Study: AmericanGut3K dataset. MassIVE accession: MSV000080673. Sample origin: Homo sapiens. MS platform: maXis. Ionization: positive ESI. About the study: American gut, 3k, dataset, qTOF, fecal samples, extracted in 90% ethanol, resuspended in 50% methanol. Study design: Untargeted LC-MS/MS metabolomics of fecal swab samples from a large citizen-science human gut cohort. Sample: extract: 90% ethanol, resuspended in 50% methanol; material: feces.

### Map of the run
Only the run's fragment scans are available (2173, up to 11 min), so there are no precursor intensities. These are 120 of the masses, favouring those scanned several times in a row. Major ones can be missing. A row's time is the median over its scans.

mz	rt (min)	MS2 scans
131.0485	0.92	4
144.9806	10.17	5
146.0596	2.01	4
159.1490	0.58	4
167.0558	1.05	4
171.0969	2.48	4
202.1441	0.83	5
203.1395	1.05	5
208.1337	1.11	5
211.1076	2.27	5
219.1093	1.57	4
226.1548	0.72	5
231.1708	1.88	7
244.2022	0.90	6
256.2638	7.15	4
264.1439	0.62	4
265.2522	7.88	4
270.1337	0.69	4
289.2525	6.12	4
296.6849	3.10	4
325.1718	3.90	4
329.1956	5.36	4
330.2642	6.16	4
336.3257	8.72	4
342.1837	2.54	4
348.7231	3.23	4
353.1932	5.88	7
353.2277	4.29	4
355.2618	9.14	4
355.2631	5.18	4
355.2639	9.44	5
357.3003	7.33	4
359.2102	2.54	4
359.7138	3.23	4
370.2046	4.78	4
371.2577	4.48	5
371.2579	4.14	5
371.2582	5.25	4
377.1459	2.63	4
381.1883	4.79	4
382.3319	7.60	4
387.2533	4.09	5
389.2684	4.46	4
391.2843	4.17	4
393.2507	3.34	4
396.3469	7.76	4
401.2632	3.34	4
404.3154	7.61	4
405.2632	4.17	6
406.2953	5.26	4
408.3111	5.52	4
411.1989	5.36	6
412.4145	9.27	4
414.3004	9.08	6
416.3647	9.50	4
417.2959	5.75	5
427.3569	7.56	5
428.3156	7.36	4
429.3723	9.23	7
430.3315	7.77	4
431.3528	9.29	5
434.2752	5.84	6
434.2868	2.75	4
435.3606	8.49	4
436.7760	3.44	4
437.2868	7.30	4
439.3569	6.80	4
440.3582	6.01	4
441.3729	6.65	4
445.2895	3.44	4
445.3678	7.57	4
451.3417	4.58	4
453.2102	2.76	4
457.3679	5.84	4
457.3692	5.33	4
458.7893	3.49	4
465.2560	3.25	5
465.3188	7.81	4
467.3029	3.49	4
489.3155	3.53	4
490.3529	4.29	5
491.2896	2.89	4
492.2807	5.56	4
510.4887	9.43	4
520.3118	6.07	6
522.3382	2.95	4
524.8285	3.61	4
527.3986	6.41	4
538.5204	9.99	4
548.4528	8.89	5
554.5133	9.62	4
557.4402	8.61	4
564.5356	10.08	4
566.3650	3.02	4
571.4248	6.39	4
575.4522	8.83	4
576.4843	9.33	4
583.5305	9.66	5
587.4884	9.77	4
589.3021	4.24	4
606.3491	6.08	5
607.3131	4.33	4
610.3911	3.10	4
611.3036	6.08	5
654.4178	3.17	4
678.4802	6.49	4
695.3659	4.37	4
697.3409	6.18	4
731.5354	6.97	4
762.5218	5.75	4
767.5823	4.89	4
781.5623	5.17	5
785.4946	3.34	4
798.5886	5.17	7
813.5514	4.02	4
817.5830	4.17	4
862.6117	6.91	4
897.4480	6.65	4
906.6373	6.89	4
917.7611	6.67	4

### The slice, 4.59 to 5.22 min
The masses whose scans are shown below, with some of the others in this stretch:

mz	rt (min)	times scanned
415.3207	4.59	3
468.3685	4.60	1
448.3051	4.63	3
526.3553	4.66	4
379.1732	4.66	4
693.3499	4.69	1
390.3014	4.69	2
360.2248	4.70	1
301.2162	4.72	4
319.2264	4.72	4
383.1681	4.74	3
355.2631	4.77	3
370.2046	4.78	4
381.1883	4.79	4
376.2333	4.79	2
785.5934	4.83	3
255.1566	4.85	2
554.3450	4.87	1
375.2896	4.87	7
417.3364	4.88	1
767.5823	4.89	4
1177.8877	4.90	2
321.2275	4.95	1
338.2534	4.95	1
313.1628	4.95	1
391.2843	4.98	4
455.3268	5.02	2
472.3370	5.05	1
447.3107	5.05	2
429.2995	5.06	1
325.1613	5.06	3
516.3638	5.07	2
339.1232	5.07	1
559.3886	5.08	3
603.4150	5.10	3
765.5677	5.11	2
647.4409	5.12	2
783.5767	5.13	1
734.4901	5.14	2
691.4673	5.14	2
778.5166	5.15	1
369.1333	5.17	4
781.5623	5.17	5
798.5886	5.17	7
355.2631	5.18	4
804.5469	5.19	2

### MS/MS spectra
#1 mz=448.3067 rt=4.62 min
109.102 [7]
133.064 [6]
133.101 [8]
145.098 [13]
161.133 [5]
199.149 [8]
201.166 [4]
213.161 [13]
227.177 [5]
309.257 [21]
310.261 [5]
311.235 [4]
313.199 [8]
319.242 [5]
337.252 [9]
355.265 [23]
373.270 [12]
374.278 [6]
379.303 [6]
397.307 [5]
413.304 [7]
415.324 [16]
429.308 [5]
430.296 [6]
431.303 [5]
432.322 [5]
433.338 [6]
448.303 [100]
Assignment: Ion formula C26H42NO5+; adduct and structure open.

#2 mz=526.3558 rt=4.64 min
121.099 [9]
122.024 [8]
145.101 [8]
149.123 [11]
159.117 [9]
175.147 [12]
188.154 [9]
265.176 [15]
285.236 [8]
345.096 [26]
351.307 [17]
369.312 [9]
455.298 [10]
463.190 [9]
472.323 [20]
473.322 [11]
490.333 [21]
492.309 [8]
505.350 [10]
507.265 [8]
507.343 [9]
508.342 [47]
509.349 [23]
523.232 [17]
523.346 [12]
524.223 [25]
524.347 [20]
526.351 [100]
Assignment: Neutral losses: 2 H2O to 490.333, 3 H2O to 472.323. Low-mass fragments fit 145.101 C11H13+.

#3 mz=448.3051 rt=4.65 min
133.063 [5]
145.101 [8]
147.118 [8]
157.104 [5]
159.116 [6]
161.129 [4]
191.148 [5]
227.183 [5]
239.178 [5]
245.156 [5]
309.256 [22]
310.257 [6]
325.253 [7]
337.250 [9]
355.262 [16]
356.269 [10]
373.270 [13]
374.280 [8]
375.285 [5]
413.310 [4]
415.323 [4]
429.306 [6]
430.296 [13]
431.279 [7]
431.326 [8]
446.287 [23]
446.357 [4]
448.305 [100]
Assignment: Ion formula C26H42NO5+; adduct and structure open.

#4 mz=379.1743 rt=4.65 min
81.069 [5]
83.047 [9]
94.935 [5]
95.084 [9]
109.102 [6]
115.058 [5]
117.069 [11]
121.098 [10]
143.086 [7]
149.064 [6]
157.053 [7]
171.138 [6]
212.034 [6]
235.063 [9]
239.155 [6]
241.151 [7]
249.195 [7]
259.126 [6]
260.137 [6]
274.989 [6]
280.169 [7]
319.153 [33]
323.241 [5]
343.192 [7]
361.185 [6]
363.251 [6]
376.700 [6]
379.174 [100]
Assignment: Ion formula C20H27O7+; adduct and structure open. This scan alone may not settle the call.

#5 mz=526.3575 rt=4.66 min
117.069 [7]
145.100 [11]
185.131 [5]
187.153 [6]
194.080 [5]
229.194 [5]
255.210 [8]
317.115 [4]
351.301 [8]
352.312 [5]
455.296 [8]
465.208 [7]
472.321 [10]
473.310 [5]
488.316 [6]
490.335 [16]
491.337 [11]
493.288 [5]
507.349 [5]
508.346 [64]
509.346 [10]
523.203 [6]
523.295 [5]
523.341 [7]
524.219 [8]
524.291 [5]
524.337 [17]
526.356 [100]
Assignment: Ion formula probably C29H52NO5S+. This scan alone may not settle the call.
Peak formulas, by exact mass:
- 526.356 precursor
- 508.346 C29H50NO4S+ loss of H2O
- 490.335 C29H48NO3S+ loss of 2 H2O
- 455.296 C29H43O2S+
- 255.210 C19H27+
- 229.194 C17H25+
- 194.080 C10H12NO3+
- 145.100 C11H13+
- 117.069 C9H9+

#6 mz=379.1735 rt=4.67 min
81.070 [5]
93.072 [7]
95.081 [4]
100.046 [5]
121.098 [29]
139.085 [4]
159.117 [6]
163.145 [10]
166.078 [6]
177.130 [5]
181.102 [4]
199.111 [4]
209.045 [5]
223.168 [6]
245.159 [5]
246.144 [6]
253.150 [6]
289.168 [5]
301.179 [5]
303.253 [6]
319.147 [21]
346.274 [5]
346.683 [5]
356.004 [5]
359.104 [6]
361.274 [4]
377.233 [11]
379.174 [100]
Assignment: Ion formula C18H28NaO7+; adduct and structure open. This scan alone may not settle the call.

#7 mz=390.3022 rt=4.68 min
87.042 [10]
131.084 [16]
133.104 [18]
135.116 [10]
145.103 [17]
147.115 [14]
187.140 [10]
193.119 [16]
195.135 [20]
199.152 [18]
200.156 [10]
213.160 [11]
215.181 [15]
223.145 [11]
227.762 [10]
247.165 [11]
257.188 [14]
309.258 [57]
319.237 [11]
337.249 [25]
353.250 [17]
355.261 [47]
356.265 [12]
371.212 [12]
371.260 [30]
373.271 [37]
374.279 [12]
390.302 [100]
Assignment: Low-mass fragments fit 135.116 C10H15+.

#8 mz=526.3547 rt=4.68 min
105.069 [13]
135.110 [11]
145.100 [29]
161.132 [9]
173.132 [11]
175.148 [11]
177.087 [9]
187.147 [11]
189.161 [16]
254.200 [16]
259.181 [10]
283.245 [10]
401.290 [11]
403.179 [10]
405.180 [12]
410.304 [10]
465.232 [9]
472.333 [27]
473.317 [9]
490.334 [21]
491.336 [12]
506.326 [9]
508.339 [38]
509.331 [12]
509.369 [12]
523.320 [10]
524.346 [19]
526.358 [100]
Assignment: Low-mass fragments fit 173.132 C13H17+, 161.132 C12H17+, 145.100 C11H13+, 105.069 C8H9+.

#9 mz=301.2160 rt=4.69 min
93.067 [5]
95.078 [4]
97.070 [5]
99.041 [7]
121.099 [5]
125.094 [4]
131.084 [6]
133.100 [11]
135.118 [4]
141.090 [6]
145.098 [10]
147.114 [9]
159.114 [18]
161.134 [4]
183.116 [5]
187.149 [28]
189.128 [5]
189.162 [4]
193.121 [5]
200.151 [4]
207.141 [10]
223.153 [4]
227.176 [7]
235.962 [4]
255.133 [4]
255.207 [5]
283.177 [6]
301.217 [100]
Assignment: Ion formula probably C20H29O2+.

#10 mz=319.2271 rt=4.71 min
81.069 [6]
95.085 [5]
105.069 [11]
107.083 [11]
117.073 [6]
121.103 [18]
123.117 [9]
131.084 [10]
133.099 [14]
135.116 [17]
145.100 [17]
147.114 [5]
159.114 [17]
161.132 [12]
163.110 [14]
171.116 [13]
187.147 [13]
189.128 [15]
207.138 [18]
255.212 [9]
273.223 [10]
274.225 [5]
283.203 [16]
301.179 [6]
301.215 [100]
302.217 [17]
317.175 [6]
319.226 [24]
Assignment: Ion formula C20H31O3+; adduct and structure open.
Peak formulas, by exact mass:
- 319.226 precursor
- 301.215 C20H29O2+ loss of H2O
- 207.138 C13H19O2+
- 189.128 C13H17O+
- 187.147 C14H19+
- 171.116 C13H15+
- 161.132 C12H17+
- 135.116 C10H15+
- 123.117 C9H15+
- 105.069 C8H9+
- 95.085 C7H11+
- 81.069 C6H9+

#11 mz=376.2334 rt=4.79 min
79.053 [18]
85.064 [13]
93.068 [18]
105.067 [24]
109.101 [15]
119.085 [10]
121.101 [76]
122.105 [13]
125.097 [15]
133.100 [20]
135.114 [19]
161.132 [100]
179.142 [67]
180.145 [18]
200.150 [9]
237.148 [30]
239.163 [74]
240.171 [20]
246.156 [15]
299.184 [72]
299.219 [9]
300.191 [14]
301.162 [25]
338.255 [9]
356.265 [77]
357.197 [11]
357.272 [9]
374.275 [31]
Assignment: Ion C18H34NO7+, likely [M+NH4]+ of C18H30O7; structure open.
Peak formulas, by exact mass:
- 299.184 C16H27O5+ loss of C2H7NO2
- 239.163 C14H23O3+
- 179.142 C12H19O+
- 161.132 C12H17+
- 121.101 C9H13+
- 119.085 C9H11+
- 109.101 C8H13+
- 85.064 C5H9O+
- 79.053 C6H7+

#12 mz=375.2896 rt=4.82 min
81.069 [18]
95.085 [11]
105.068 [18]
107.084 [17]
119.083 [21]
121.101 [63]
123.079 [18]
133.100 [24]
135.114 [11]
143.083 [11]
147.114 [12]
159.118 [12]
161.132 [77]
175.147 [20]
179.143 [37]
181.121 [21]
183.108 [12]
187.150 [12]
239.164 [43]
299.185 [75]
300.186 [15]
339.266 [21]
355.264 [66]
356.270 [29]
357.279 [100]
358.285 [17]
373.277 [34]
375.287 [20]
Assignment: Ion formula C24H39O3+; adduct and structure open. Class: Steroids and steroid derivatives.
Peak formulas, by exact mass:
- 375.287 precursor
- 358.285 C24H38O2+•
- 357.279 C24H37O2+ loss of H2O
- 239.164 C14H23O3+
- 181.121 C11H17O2+
- 179.143 C12H19O+
- 175.147 C13H19+
- 161.132 C12H17+
- 121.101 C9H13+
- 95.085 C7H11+
- 81.069 C6H9+

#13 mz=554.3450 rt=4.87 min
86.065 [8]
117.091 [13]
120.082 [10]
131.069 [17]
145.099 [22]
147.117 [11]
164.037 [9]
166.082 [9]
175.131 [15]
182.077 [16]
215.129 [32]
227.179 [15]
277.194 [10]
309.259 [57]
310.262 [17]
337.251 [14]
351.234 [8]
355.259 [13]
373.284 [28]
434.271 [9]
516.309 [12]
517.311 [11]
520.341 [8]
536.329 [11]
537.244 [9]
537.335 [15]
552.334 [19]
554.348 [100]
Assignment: Low-mass fragments fit 147.117 C11H15+, 117.091 C6H13O2+.

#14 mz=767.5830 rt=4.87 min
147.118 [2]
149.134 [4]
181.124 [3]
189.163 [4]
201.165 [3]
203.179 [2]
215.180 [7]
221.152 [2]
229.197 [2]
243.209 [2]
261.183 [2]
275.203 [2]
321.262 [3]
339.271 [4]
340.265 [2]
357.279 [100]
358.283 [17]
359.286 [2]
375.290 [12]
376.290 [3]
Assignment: Ion formula C48H79O7+; adduct and structure open. This ion alone may not settle the call.
Peak formulas, by exact mass:
- 357.279 C24H37O2+

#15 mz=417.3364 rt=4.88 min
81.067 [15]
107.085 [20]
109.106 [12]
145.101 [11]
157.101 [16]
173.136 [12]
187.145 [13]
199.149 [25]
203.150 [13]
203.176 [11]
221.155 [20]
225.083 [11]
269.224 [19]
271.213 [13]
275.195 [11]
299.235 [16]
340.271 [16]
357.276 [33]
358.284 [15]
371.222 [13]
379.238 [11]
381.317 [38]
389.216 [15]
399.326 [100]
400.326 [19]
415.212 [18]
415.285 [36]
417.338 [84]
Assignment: Neutral losses: H2O to 399.326. Low-mass fragments fit 157.101 C12H13+, 145.101 C11H13+, 107.085 C8H11+.

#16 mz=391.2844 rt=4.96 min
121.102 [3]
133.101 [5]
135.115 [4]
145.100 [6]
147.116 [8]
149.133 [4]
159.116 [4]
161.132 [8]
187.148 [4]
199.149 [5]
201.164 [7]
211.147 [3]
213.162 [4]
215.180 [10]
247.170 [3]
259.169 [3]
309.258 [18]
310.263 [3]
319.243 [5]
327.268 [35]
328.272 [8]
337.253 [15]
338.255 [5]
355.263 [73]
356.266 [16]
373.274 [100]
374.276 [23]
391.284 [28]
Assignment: Ion formula C24H39O4+; adduct and structure open. Class: Steroids and steroid derivatives.
Peak formulas, by exact mass:
- 391.284 precursor
- 373.274 C24H37O3+ loss of H2O
- 355.263 C24H35O2+ loss of 2 H2O
- 337.253 C24H33O+ loss of 3 H2O
- 327.268 C23H35O+ loss of CH2O2 + H2O
- 309.258 C23H33+
- 215.180 C16H23+
- 201.164 C15H21+
- 161.132 C12H17+
- 147.116 C11H15+
- 145.100 C11H13+
- 133.101 C10H13+

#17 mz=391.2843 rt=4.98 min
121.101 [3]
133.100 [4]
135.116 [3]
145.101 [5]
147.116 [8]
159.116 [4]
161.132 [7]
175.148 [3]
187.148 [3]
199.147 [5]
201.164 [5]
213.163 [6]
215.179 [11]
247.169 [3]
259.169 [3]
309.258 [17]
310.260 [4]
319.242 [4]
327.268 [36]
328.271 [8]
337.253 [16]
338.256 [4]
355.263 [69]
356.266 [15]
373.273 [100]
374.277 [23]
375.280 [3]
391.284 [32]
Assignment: Tentative: 12-Ketolithocholic acid (C24H38O4, [M+H]+), CC(CCC(=O)O)C1CCC2C3CCC4CC(O)CCC4(C)C3CC(=O)C12C, or a close isomer. Compound class: Lipids and lipid-like molecules > Steroids and steroid derivatives.
Peak formulas, by exact mass:
- 391.284 precursor
- 373.273 C24H37O3+ loss of H2O
- 355.263 C24H35O2+ loss of 2 H2O
- 337.253 C24H33O+ loss of 3 H2O
- 327.268 C23H35O+ loss of CH2O2 + H2O
- 319.242 C24H31+
- 309.258 C23H33+
- 259.169 C17H23O2+
- 247.169 C16H23O2+
- 215.179 C16H23+
- 213.163 C16H21+
- 201.164 C15H21+
- 199.147 C15H19+
- 187.148 C14H19+
- 175.148 C13H19+
- 161.132 C12H17+
- 159.116 C12H15+
- 147.116 C11H15+
- 145.101 C11H13+
- 135.116 C10H15+
- 133.100 C10H13+
- 121.101 C9H13+

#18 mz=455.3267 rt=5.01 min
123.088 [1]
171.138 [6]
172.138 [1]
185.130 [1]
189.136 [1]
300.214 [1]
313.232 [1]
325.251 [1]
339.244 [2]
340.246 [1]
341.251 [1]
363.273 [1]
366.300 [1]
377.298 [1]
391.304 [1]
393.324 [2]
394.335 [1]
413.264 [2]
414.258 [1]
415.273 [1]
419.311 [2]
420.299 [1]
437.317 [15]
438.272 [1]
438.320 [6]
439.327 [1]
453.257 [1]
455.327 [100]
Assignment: Ion formula probably C28H43N2O3+.
Peak formulas, by exact mass:
- 455.327 precursor
- 437.317 C28H41N2O2+ loss of H2O
- 393.324 C27H41N2+ loss of CH2O3
- 366.300 C22H40NO3+ loss of C6H3N
- 339.244 C22H31N2O+
- 325.251 C23H33O+
- 171.138 C10H19O2+

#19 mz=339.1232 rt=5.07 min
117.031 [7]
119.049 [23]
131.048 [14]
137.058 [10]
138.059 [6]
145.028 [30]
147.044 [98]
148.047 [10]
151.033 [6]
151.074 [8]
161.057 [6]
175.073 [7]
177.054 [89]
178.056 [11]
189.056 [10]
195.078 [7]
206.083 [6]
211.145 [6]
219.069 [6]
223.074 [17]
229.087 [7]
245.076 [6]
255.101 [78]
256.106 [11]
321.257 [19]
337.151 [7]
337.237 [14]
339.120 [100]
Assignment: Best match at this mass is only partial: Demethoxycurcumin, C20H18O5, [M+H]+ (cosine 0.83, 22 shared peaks).

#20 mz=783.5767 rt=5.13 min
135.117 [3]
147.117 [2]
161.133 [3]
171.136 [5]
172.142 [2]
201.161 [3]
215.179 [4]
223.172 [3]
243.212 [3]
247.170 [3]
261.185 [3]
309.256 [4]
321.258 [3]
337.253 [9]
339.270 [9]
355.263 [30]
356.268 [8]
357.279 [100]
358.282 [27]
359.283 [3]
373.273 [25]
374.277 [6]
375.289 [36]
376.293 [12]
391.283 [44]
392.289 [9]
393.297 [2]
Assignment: Ion formula probably C48H79O8+.
Peak formulas, by exact mass:
- 391.283 C24H39O4+
- 375.289 C24H39O3+
- 373.273 C24H37O3+
- 357.279 C24H37O2+
- 355.263 C24H35O2+
- 309.256 C23H33+
- 215.179 C16H23+
Candidates for C48H78O8 [M+H]+, with the chance of each:
- CC(CCC(=O)OC1CCC2(C)C(C1)CC(O)C1C2CC(O)C2(C)C(C(C)CCC(=O)O)CCC12)C1CCC2C3CCC4CC(O)CCC4(C)C3CC(O)C12C, p=0.29
- CC(CCC(=O)O)C1CCC2C3C(O)CC4CC(OC(=O)CCC(C)C5CCC6C7C(O)CC8CC(O)CCC8(C)C7CC(O)C56C)CCC4(C)C3CCC12C, p=0.14
- CC(CCC(=O)OC1CCC2(C)C(C1)CC(O)C1C2CC(O)C2(C)C(C(C)CCC(=O)O)CCC12)C1CCC2C3C(O)CC4CC(O)CCC4(C)C3CCC12C, p=0.04
- not listed, p=0.53

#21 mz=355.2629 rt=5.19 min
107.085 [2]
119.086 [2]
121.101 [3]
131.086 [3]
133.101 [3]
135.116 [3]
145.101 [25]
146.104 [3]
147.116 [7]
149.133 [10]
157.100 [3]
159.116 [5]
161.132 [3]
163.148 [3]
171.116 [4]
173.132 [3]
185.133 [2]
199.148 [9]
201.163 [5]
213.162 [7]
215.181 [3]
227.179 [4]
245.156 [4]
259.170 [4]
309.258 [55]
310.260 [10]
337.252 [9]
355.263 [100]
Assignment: Ion formula C24H35O2+; adduct and structure open. Class: Steroids and steroid derivatives.
Peak formulas, by exact mass:
- 355.263 precursor
- 337.252 C24H33O+ loss of H2O
- 309.258 C23H33+ loss of CH2O2
- 227.179 C17H23+
- 201.163 C15H21+
- 199.148 C15H19+
- 173.132 C13H17+
- 171.116 C13H15+
- 163.148 C12H19+
- 161.132 C12H17+
- 159.116 C12H15+
- 149.133 C11H17+
- 147.116 C11H15+
- 145.101 C11H13+
- 135.116 C10H15+
- 133.101 C10H13+
- 131.086 C10H11+
- 121.101 C9H13+
- 119.086 C9H11+

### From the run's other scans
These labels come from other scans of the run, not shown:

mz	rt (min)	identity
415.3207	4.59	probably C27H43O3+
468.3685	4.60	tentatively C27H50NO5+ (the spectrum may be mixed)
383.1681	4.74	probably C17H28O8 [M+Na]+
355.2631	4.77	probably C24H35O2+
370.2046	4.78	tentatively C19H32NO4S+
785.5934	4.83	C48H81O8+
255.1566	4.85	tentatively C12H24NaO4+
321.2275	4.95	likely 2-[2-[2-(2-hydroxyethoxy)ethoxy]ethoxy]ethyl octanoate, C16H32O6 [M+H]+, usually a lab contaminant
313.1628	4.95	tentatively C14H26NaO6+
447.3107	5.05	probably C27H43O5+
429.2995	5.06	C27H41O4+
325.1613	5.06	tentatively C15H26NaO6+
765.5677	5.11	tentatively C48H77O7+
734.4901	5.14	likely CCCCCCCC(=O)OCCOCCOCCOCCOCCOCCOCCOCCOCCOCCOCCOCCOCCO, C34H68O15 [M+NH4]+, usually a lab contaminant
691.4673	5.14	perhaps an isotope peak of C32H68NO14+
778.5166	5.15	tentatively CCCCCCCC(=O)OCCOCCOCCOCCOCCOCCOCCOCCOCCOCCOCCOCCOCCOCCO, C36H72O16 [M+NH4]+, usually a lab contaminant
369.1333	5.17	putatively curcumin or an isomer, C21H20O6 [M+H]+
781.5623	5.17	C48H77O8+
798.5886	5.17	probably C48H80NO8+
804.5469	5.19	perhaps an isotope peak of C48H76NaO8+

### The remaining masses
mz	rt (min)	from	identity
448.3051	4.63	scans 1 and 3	probably C26H42NO5+
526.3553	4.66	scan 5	tentatively C29H52NO5S+
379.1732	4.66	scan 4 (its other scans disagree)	probably C20H27O7+
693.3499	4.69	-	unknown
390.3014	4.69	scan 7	unknown
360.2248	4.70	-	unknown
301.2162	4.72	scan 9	tentatively C20H29O2+
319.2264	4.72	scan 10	C20H31O3+
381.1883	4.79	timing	probably [M+Na]+ of the molecule that gives 376.2333 (C18H30O7)
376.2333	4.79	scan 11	probably C18H30O7 [M+NH4]+
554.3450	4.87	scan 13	unknown
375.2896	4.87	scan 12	C24H39O3+
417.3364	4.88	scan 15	unknown
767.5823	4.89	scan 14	probably C48H79O7+
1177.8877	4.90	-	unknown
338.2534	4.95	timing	probably [M+NH4]+ of the molecule that gives 321.2275 (C16H32O6), usually a lab contaminant
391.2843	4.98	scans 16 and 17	tentatively 12-Ketolithocholic acid or an isomer, C24H38O4 [M+H]+
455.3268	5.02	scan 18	tentatively C28H43N2O3+
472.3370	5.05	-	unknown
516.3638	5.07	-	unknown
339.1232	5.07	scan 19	unknown
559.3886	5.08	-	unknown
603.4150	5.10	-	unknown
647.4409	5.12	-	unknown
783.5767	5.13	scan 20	tentatively C48H79O8+
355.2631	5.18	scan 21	C24H35O2+

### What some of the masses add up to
- At 4.79 min, 2 masses probably come from one molecule, C18H30O7: 376.2333 [M+NH4]+ and 381.1883 [M+Na]+.
- At 4.95 min, 2 masses probably come from one molecule, likely 2-[2-[2-(2-hydroxyethoxy)ethoxy]ethoxy]ethyl octanoate (C16H32O6), usually a lab contaminant: 321.2275 [M+H]+ and 338.2534 [M+NH4]+.